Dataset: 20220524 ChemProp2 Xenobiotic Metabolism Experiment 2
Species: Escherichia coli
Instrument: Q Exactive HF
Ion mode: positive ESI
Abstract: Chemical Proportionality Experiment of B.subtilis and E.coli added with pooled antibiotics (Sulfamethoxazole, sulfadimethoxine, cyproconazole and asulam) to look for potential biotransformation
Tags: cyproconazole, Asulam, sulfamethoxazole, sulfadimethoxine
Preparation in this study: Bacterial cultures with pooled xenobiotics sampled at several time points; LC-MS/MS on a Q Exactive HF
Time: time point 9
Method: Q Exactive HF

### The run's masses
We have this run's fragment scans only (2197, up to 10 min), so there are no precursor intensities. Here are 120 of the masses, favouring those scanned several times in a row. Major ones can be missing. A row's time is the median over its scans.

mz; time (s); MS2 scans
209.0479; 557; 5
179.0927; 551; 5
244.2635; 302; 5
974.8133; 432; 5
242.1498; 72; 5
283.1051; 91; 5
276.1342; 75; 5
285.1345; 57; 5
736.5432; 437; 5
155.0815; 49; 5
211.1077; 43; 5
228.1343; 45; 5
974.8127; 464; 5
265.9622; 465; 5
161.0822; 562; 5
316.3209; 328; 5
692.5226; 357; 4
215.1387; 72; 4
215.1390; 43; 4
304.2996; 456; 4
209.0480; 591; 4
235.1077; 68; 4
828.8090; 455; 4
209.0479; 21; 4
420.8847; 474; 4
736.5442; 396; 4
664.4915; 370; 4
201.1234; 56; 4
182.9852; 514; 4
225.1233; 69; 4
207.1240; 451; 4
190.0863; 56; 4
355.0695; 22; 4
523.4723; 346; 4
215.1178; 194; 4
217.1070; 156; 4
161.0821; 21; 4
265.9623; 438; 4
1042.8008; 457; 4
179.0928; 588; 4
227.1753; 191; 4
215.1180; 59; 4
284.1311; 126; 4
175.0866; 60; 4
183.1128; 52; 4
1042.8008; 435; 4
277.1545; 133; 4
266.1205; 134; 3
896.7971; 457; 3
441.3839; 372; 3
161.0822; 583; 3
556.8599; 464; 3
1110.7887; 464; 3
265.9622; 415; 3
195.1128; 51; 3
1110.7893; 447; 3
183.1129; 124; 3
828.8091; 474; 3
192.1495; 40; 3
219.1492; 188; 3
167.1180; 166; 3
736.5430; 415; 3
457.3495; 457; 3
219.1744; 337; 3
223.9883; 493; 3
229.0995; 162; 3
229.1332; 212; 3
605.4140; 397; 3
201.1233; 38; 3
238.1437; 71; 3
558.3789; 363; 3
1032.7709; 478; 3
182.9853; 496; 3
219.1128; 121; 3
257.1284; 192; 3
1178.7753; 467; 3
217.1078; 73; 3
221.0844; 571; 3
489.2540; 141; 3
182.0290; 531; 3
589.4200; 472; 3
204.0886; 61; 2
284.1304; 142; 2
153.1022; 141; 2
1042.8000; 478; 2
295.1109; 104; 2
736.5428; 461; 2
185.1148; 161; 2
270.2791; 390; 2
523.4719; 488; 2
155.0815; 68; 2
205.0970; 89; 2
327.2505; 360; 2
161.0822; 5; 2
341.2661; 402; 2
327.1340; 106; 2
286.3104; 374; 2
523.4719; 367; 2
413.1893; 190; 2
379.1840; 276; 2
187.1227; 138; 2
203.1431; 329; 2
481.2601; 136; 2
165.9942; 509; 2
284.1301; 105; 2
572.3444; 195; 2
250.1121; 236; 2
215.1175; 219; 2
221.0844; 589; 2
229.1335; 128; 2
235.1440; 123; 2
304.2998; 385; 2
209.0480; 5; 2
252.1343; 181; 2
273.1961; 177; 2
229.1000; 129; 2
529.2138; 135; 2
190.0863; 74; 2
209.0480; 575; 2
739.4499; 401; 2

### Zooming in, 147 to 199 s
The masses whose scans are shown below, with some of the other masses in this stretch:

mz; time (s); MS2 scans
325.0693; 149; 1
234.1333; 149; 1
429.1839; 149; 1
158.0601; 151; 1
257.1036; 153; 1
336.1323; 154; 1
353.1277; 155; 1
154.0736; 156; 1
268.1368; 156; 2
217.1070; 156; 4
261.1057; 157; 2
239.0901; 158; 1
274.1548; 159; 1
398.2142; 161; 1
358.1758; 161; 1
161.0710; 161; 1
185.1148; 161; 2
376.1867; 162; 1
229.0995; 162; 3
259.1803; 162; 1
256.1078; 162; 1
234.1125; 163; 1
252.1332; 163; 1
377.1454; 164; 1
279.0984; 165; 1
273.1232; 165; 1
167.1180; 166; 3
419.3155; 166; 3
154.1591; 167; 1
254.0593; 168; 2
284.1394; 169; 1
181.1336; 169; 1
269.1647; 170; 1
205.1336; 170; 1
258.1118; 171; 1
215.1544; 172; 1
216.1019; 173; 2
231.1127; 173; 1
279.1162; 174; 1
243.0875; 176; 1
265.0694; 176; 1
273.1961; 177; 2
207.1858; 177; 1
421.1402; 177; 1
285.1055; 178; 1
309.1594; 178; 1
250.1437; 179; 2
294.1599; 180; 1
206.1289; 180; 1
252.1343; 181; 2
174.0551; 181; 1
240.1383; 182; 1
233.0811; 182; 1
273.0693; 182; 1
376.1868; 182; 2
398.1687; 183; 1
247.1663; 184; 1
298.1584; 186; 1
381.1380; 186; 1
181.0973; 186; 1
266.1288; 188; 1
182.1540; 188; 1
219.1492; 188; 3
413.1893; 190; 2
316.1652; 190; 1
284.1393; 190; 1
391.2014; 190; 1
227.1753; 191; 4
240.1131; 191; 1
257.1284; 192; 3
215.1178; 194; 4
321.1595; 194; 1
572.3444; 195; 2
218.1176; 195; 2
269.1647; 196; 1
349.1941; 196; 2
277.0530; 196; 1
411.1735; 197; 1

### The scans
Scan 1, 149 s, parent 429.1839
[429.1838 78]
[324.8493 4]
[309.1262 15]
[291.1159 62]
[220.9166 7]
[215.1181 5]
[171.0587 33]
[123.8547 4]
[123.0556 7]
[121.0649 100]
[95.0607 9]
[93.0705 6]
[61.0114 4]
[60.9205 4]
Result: Tentative composition C23H29N2O4S+.
Assigned peaks: 429.1838 = precursor; 309.1262 = C15H21N2O3S+; 291.1159 = C15H19N2O2S+; 215.1181 = C13H15N2O+; 171.0587 = C7H11N2OS+; 123.0556 = C6H7N2O+; 121.0649 = C8H9O+; 95.0607 = C5H7N2+; 93.0705 = C7H9+; 61.0114 = C2H5S+

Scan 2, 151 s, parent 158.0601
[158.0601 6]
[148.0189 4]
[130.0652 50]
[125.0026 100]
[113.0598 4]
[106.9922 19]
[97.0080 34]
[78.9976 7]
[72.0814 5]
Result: The ion is C10H8NO+.

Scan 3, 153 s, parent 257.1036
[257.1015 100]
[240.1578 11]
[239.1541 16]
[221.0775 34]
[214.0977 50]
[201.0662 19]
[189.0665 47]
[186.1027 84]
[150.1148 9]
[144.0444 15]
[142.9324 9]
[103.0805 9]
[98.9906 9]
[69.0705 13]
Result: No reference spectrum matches. Candidate ion formulas, none certain: C13H13N4O2+ 0.71. Top candidate: [M+H]+ of C13H12N4O2. Under C13H13N4O2+: assigned ions: 214.0977 C12H12N3O+, 201.0662 C11H9N2O2+, 189.0665 C10H9N2O2+, 186.1027 C11H12N3+, 144.0444 C9H6NO+, 69.0705 C5H9+. Losses from the precursor: HNCO to 214.0977.

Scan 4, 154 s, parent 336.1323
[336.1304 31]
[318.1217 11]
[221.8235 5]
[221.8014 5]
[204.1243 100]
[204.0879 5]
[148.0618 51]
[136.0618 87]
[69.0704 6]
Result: Tentative composition C14H18N5O5+.
Assigned peaks: 336.1304 = precursor; 204.1243 = C10H14N5+; 204.0879 = C9H10N5O+; 148.0618 = C6H6N5+; 136.0618 = C5H6N5+; 69.0704 = C5H9+

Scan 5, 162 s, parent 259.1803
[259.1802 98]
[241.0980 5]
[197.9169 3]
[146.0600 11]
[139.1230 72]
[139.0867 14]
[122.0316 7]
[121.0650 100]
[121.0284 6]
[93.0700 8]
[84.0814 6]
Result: The ion is C16H23N2O+.
Assigned peaks: 259.1802 = precursor; 146.0600 = C9H8NO+; 139.1230 = C8H15N2+; 139.0867 = C7H11N2O+; 121.0650 = C8H9O+; 93.0700 = C7H9+; 84.0814 = C5H10N+

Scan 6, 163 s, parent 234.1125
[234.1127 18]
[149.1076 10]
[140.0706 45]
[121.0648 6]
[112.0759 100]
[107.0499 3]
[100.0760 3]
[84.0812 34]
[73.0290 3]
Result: Likely formula C13H15NO3 ([M+H]+, ion C13H16NO3+).
Structure candidates for C13H15NO3 [M+H]+, most likely first: 0.17 1-(2-phenoxyethyl)piperidine-2,6-dione, O=C1CCCC(=O)N1CCOc1ccccc1; 0.83 other
Assigned peaks: 234.1127 = precursor; 140.0706 = C7H10NO2+ (loss of C6H6O); 121.0648 = C8H9O+; 112.0759 = C6H10NO+; 84.0812 = C5H10N+

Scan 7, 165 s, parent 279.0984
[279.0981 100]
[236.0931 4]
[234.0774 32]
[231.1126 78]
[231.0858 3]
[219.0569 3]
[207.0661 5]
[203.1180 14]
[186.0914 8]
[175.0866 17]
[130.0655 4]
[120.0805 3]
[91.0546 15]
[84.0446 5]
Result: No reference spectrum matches. No confident formula. Losses from the precursor: CH3NO to 234.0774. Fragments with one fitting formula: 91.0546 C7H7+, 84.0446 C4H6NO+. Often a marker: 91.0546 (benzyl or tropylium); isomers are possible.

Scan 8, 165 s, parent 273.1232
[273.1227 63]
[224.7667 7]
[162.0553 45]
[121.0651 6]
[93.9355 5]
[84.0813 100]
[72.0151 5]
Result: Likely formula C15H16N2O3 ([M+H]+, ion C15H17N2O3+).
Assigned peaks: 273.1227 = precursor; 162.0553 = C9H8NO2+; 121.0651 = C8H9O+; 84.0813 = C5H10N+

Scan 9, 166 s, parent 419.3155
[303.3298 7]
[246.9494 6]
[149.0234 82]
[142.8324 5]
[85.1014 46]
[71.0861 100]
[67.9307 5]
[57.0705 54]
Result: Likely formula C26H42O4 ([M+H]+, ion C26H43O4+). Likely class: Benzene and substituted derivatives.
Assigned peaks: 149.0234 = C8H5O3+; 85.1014 = C6H13+; 71.0861 = C5H11+; 57.0705 = C4H9+

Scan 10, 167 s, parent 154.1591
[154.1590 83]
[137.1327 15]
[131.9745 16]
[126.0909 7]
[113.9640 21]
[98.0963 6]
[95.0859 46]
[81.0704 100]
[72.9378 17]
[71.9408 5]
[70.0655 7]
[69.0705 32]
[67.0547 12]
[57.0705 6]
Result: The ion is C10H20N+. Possibly formed in the source.
Assigned peaks: 154.1590 = precursor; 137.1327 = C10H17+ (loss of NH3); 98.0963 = C6H12N+ (loss of C4H8); 95.0859 = C7H11+ (loss of C3H9N); 81.0704 = C6H9+ (loss of C4H11N); 70.0655 = C4H8N+ (loss of C6H12); 69.0705 = C5H9+ (loss of C5H11N); 67.0547 = C5H7+ (loss of C5H13N); 57.0705 = C4H9+ (loss of C6H11N)

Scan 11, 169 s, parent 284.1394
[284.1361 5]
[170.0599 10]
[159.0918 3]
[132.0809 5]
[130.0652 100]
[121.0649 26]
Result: Likely formula C16H17N3O2 ([M+H]+, ion C16H18N3O2+).
Structure candidates for C16H17N3O2 [M+H]+, most likely first: 0.33 cyclo(L-Trp-L-Pro), O=C1NC(Cc2c[nH]c3ccccc23)C(=O)N2CCCC12; 0.67 other
Assigned peaks: 170.0599 = C11H8NO+; 132.0809 = C9H10N+; 130.0652 = C9H8N+; 121.0649 = C8H9O+

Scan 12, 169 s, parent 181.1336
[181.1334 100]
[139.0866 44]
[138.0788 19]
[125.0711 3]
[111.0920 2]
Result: Likely formula C10H16N2O ([M+H]+, ion C10H17N2O+). Likely class: Diazines.
Assigned peaks: 181.1334 = precursor; 139.0866 = C7H11N2O+ (loss of C3H6); 138.0788 = C7H10N2O+•; 125.0711 = C6H9N2O+ (loss of C4H8); 111.0920 = C6H11N2+ (loss of C4H6O)

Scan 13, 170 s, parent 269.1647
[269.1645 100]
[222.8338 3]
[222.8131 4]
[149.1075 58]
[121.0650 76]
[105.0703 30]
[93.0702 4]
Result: The ion is C17H21N2O+.
Assigned peaks: 269.1645 = precursor; 149.1075 = C9H13N2+; 121.0650 = C8H9O+; 105.0703 = C8H9+; 93.0702 = C7H9+

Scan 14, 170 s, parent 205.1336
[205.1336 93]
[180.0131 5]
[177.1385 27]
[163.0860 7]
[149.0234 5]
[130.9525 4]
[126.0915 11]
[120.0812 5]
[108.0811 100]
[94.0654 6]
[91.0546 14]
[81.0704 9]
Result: The ion is C12H17N2O+.
Assigned peaks: 205.1336 = precursor; 177.1385 = C11H17N2+ (loss of CO); 163.0860 = C9H11N2O+ (loss of C3H6); 126.0915 = C7H12NO+ (loss of C5H5N); 120.0812 = C8H10N+ (loss of C4H7NO); 108.0811 = C7H10N+ (loss of C5H7NO); 94.0654 = C6H8N+; 91.0546 = C7H7+; 81.0704 = C6H9+

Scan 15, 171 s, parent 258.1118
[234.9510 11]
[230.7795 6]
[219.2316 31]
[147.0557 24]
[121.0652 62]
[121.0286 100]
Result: Tentative composition C15H16NO3+. A better scan would help confirm this.
Assigned peaks: 121.0652 = C8H9O+; 121.0286 = C7H5O2+

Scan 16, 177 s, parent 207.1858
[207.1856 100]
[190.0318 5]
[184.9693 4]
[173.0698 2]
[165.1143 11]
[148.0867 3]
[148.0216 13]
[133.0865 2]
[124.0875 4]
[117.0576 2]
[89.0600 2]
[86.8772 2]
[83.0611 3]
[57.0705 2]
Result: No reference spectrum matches. No confident formula. Fragments with one fitting formula: 57.0705 C4H9+.

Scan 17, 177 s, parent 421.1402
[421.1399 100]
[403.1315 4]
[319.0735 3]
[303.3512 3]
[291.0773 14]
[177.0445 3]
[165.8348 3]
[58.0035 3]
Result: Tentative composition C18H26N2NaO6S+.
Assigned peaks: 421.1399 = precursor; 403.1315 = C18H24N2NaO5S+ (loss of H2O); 319.0735 = C13H16N2NaO4S+; 291.0773 = C12H16N2NaO3S+

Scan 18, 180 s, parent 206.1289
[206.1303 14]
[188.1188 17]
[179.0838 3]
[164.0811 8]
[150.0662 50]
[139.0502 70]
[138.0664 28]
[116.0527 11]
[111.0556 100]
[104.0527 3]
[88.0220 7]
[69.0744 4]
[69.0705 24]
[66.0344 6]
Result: Likely formula C11H15N3O ([M+H]+, ion C11H16N3O+).
Structure candidates for C11H15N3O [M+H]+, most likely first: 0.24 5-methyl-N-[(E)-pent-3-enyl]pyrazine-2-carboxamide, CC=CCCNC(=O)c1cnc(C)cn1; 0.04 N-(1-cyclopropylethyl)-5-methylpyrazine-2-carboxamide, Cc1cnc(C(=O)NC(C)C2CC2)cn1; 0.72 other
Assigned peaks: 206.1303 = precursor; 188.1188 = C11H14N3+ (loss of H2O); 164.0811 = C8H10N3O+ (loss of C3H6); 150.0662 = C7H8N3O+ (loss of C4H8); 138.0664 = C6H8N3O+ (loss of C5H8); 111.0556 = C5H7N2O+ (loss of C6H9N); 69.0705 = C5H9+; 66.0344 = C4H4N+

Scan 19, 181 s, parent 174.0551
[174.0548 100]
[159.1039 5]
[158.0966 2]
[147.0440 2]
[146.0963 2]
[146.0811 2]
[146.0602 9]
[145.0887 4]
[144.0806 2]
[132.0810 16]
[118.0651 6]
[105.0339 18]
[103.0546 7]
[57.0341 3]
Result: Tentative composition C10H8NO2+.
Assigned peaks: 174.0548 = precursor; 147.0440 = C9H7O2+ (loss of HCN); 146.0602 = C9H8NO+ (loss of CO); 118.0651 = C8H8N+ (loss of C2O2); 105.0339 = C7H5O+ (loss of C3H3NO); 103.0546 = C8H7+ (loss of C2HNO2)

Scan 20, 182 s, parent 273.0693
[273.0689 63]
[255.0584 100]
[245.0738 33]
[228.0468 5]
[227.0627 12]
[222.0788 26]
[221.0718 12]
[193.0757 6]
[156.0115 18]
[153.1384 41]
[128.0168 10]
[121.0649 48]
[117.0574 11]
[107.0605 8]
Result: Tentative composition C14H13N2O2S+.
Assigned peaks: 273.0689 = precursor; 255.0584 = C14H11N2OS+ (loss of H2O); 245.0738 = C13H13N2OS+ (loss of CO); 222.0788 = C14H10N2O+•; 221.0718 = C14H9N2O+; 193.0757 = C13H9N2+ (loss of CH4O2S); 156.0115 = C6H6NO2S+; 128.0168 = C5H6NOS+; 121.0649 = C8H9O+; 117.0574 = C8H7N+•; 107.0605 = C6H7N2+

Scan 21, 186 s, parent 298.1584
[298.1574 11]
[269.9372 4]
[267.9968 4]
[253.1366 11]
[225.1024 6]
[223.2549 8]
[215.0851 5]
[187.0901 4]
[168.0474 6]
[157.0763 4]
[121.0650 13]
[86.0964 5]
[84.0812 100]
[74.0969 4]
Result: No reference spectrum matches. Candidate ion formulas, none certain: C14H24N3O2S+ 0.79; C22H20N+ 0.15. Top candidate: [M+H]+ of C14H23N3O2S. Under C14H24N3O2S+: peaks explained: 253.1366 C13H21N2OS+, 215.0851 C9H15N2O2S+, 187.0901 C8H15N2OS+, 168.0474 C8H10NOS+, 157.0763 C10H9N2+, 121.0650 C8H9O+, 86.0964 C5H12N+, 84.0812 C5H10N+. Losses from the precursor: CH3NO to 253.1366.

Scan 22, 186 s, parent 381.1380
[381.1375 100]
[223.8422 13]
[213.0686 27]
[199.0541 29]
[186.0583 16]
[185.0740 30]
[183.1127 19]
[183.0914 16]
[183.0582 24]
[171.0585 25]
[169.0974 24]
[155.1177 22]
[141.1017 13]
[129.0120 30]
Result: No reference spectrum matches. No confident formula. Fragments with one fitting formula: 169.0974 C8H13N2O2+, 155.1177 C8H15N2O+.

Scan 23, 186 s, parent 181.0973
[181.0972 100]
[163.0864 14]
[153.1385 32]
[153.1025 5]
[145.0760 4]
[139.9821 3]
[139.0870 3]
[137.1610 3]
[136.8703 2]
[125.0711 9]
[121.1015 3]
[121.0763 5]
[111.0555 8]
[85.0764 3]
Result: The ion is C9H13N2O2+.
Assigned peaks: 181.0972 = precursor; 163.0864 = C9H11N2O+ (loss of H2O); 153.1025 = C8H13N2O+ (loss of CO); 145.0760 = C9H9N2+ (loss of 2 H2O); 139.0870 = C7H11N2O+ (loss of C2H2O); 125.0711 = C6H9N2O+ (loss of C3H4O); 121.0763 = C7H9N2+ (loss of C2H4O2); 111.0555 = C5H7N2O+ (loss of C4H6O); 85.0764 = C4H9N2+ (loss of C5H4O2)

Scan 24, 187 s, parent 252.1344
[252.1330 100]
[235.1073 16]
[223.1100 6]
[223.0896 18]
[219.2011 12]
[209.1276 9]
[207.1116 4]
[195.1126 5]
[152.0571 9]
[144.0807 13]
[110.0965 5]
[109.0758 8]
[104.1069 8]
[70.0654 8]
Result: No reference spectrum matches. No confident formula. Losses from the precursor: NH3 to 235.1073. Fragments with one fitting formula: 144.0807 C10H10N+, 110.0965 C7H12N+, 109.0758 C6H9N2+, 104.1069 C5H14NO+, 70.0654 C4H8N+. Often a marker: 104.1069 (choline), 70.0654 (proline immonium); isomers are possible.

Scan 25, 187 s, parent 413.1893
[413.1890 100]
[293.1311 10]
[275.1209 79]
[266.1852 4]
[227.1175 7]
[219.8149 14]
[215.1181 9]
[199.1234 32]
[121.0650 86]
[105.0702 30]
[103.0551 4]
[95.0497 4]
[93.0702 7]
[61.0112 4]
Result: Tentative composition C23H29N2O3S+.
Assigned peaks: 413.1890 = precursor; 275.1209 = C15H19N2OS+; 227.1175 = C14H15N2O+; 215.1181 = C13H15N2O+; 199.1234 = C13H15N2+; 121.0650 = C8H9O+; 105.0702 = C8H9+; 103.0551 = C8H7+; 95.0497 = C6H7O+; 93.0702 = C7H9+; 61.0112 = C2H5S+

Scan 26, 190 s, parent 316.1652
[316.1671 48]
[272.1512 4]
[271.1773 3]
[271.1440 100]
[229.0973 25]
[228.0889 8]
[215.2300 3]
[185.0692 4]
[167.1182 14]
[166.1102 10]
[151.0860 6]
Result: Tentative composition C17H22N3O3+.
Assigned peaks: 316.1671 = precursor; 271.1440 = C16H19N2O2+ (loss of CH3NO); 229.0973 = C13H13N2O2+ (loss of C4H9NO); 167.1182 = C9H15N2O+; 166.1102 = C9H14N2O+•; 151.0860 = C8H11N2O+

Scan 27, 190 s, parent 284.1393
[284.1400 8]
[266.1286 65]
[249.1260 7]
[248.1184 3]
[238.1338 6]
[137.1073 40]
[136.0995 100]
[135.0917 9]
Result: Likely formula C16H17N3O2 ([M+H]+, ion C16H18N3O2+).
Structure candidates for C16H17N3O2 [M+H]+, most likely first: 0.19 Cc1nc(C)c(CC2(O)C(=O)Nc3ccccc32)nc1C (in silico); 0.81 other
Assigned peaks: 284.1400 = precursor; 266.1286 = C16H16N3O+ (loss of H2O); 238.1338 = C15H16N3+ (loss of CH2O2); 137.1073 = C8H13N2+; 136.0995 = C8H12N2+•; 135.0917 = C8H11N2+

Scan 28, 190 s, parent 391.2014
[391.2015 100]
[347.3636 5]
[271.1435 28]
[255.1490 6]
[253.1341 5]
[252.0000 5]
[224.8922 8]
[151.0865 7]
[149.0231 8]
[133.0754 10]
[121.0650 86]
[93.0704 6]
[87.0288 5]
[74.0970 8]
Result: Likely formula C24H26N2O3 ([M+H]+, ion C24H27N2O3+).
Assigned peaks: 391.2015 = precursor; 271.1435 = C16H19N2O2+; 255.1490 = C16H19N2O+; 253.1341 = C16H17N2O+; 151.0865 = C8H11N2O+; 149.0231 = C8H5O3+; 133.0754 = C8H9N2+; 121.0650 = C8H9O+; 93.0704 = C7H9+; 74.0970 = C4H12N+

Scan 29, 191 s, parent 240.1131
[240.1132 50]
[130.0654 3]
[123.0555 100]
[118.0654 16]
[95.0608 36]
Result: Likely formula C14H13N3O ([M+H]+, ion C14H14N3O+).
Assigned peaks: 240.1132 = precursor; 123.0555 = C6H7N2O+; 118.0654 = C8H8N+; 95.0608 = C5H7N2+

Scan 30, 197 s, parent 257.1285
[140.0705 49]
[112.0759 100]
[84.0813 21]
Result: The ion is C15H17N2O2+.
Assigned peaks: 140.0705 = C7H10NO2+; 112.0759 = C6H10NO+; 84.0813 = C5H10N+

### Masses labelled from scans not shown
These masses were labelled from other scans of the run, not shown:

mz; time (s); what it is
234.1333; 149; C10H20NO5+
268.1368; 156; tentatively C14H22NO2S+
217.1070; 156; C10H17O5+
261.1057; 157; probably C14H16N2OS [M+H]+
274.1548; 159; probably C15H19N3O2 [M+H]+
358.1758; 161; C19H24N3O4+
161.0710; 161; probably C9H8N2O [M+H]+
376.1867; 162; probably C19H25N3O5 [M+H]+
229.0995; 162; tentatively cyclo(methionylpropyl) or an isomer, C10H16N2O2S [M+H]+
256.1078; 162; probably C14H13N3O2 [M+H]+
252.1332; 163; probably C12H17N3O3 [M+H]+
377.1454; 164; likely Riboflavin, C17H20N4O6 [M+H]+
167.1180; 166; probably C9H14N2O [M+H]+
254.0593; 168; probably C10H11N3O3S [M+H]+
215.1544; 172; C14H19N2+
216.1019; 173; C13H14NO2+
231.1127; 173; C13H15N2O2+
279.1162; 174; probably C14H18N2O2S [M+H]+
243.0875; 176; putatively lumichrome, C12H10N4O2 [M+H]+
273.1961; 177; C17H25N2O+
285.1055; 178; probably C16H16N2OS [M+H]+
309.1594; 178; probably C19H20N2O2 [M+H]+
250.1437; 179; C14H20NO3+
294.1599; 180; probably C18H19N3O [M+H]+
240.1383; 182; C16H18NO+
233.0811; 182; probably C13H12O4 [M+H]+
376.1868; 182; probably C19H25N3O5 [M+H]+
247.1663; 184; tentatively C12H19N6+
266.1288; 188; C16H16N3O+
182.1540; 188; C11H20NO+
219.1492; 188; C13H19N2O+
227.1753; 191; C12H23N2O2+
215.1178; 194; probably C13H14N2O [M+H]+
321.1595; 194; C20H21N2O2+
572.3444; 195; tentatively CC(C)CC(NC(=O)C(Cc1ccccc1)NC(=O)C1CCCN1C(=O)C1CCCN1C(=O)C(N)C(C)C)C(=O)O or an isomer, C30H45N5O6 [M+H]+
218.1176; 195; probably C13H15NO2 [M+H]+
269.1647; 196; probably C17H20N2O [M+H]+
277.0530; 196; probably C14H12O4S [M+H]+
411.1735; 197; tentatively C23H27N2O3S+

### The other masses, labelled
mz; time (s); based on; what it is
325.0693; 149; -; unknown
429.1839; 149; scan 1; tentatively C23H29N2O4S+
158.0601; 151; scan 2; probably C10H8NO+
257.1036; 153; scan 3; unknown
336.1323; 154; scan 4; tentatively C14H18N5O5+
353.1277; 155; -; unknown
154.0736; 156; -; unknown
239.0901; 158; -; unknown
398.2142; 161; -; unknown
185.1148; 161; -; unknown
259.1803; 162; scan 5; C16H23N2O+
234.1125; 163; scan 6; probably C13H15NO3 [M+H]+
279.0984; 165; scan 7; unknown
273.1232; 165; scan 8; probably C15H16N2O3 [M+H]+
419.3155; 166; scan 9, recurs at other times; probably C26H42O4 [M+H]+ (perhaps background, or a peak's tail)
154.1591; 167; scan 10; C10H20N+
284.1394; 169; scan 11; probably C16H17N3O2 [M+H]+
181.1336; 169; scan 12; probably C10H16N2O [M+H]+
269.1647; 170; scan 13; C17H21N2O+
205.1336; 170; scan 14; C12H17N2O+
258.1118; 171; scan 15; tentatively C15H16NO3+
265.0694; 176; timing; probably [M+Na]+ of the molecule that gives 243.0875 (putatively lumichrome)
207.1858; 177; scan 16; unknown
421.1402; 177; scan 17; tentatively C18H26N2NaO6S+
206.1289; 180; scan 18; probably C11H15N3O [M+H]+
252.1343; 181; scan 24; unknown
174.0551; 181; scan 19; tentatively C10H8NO2+
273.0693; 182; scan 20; tentatively C14H13N2O2S+
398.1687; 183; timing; probably [M+Na]+ of the molecule that gives 376.1868 (C19H25N3O5)
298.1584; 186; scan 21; unknown
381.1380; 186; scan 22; unknown
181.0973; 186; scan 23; C9H13N2O2+
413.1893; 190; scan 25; tentatively C23H29N2O3S+
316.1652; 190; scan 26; tentatively C17H22N3O3+
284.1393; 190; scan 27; probably C16H17N3O2 [M+H]+
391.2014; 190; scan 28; probably C24H26N2O3 [M+H]+
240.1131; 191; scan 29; probably C14H13N3O [M+H]+
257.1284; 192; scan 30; C15H17N2O2+
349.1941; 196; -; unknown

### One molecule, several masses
- At 176 s, 2 masses probably come from one molecule, putatively lumichrome (C12H10N4O2): 243.0875 [M+H]+ and 265.0694 [M+Na]+.
- At 182 s, 2 masses probably come from one molecule, C19H25N3O5: 376.1868 [M+H]+ and 398.1687 [M+Na]+.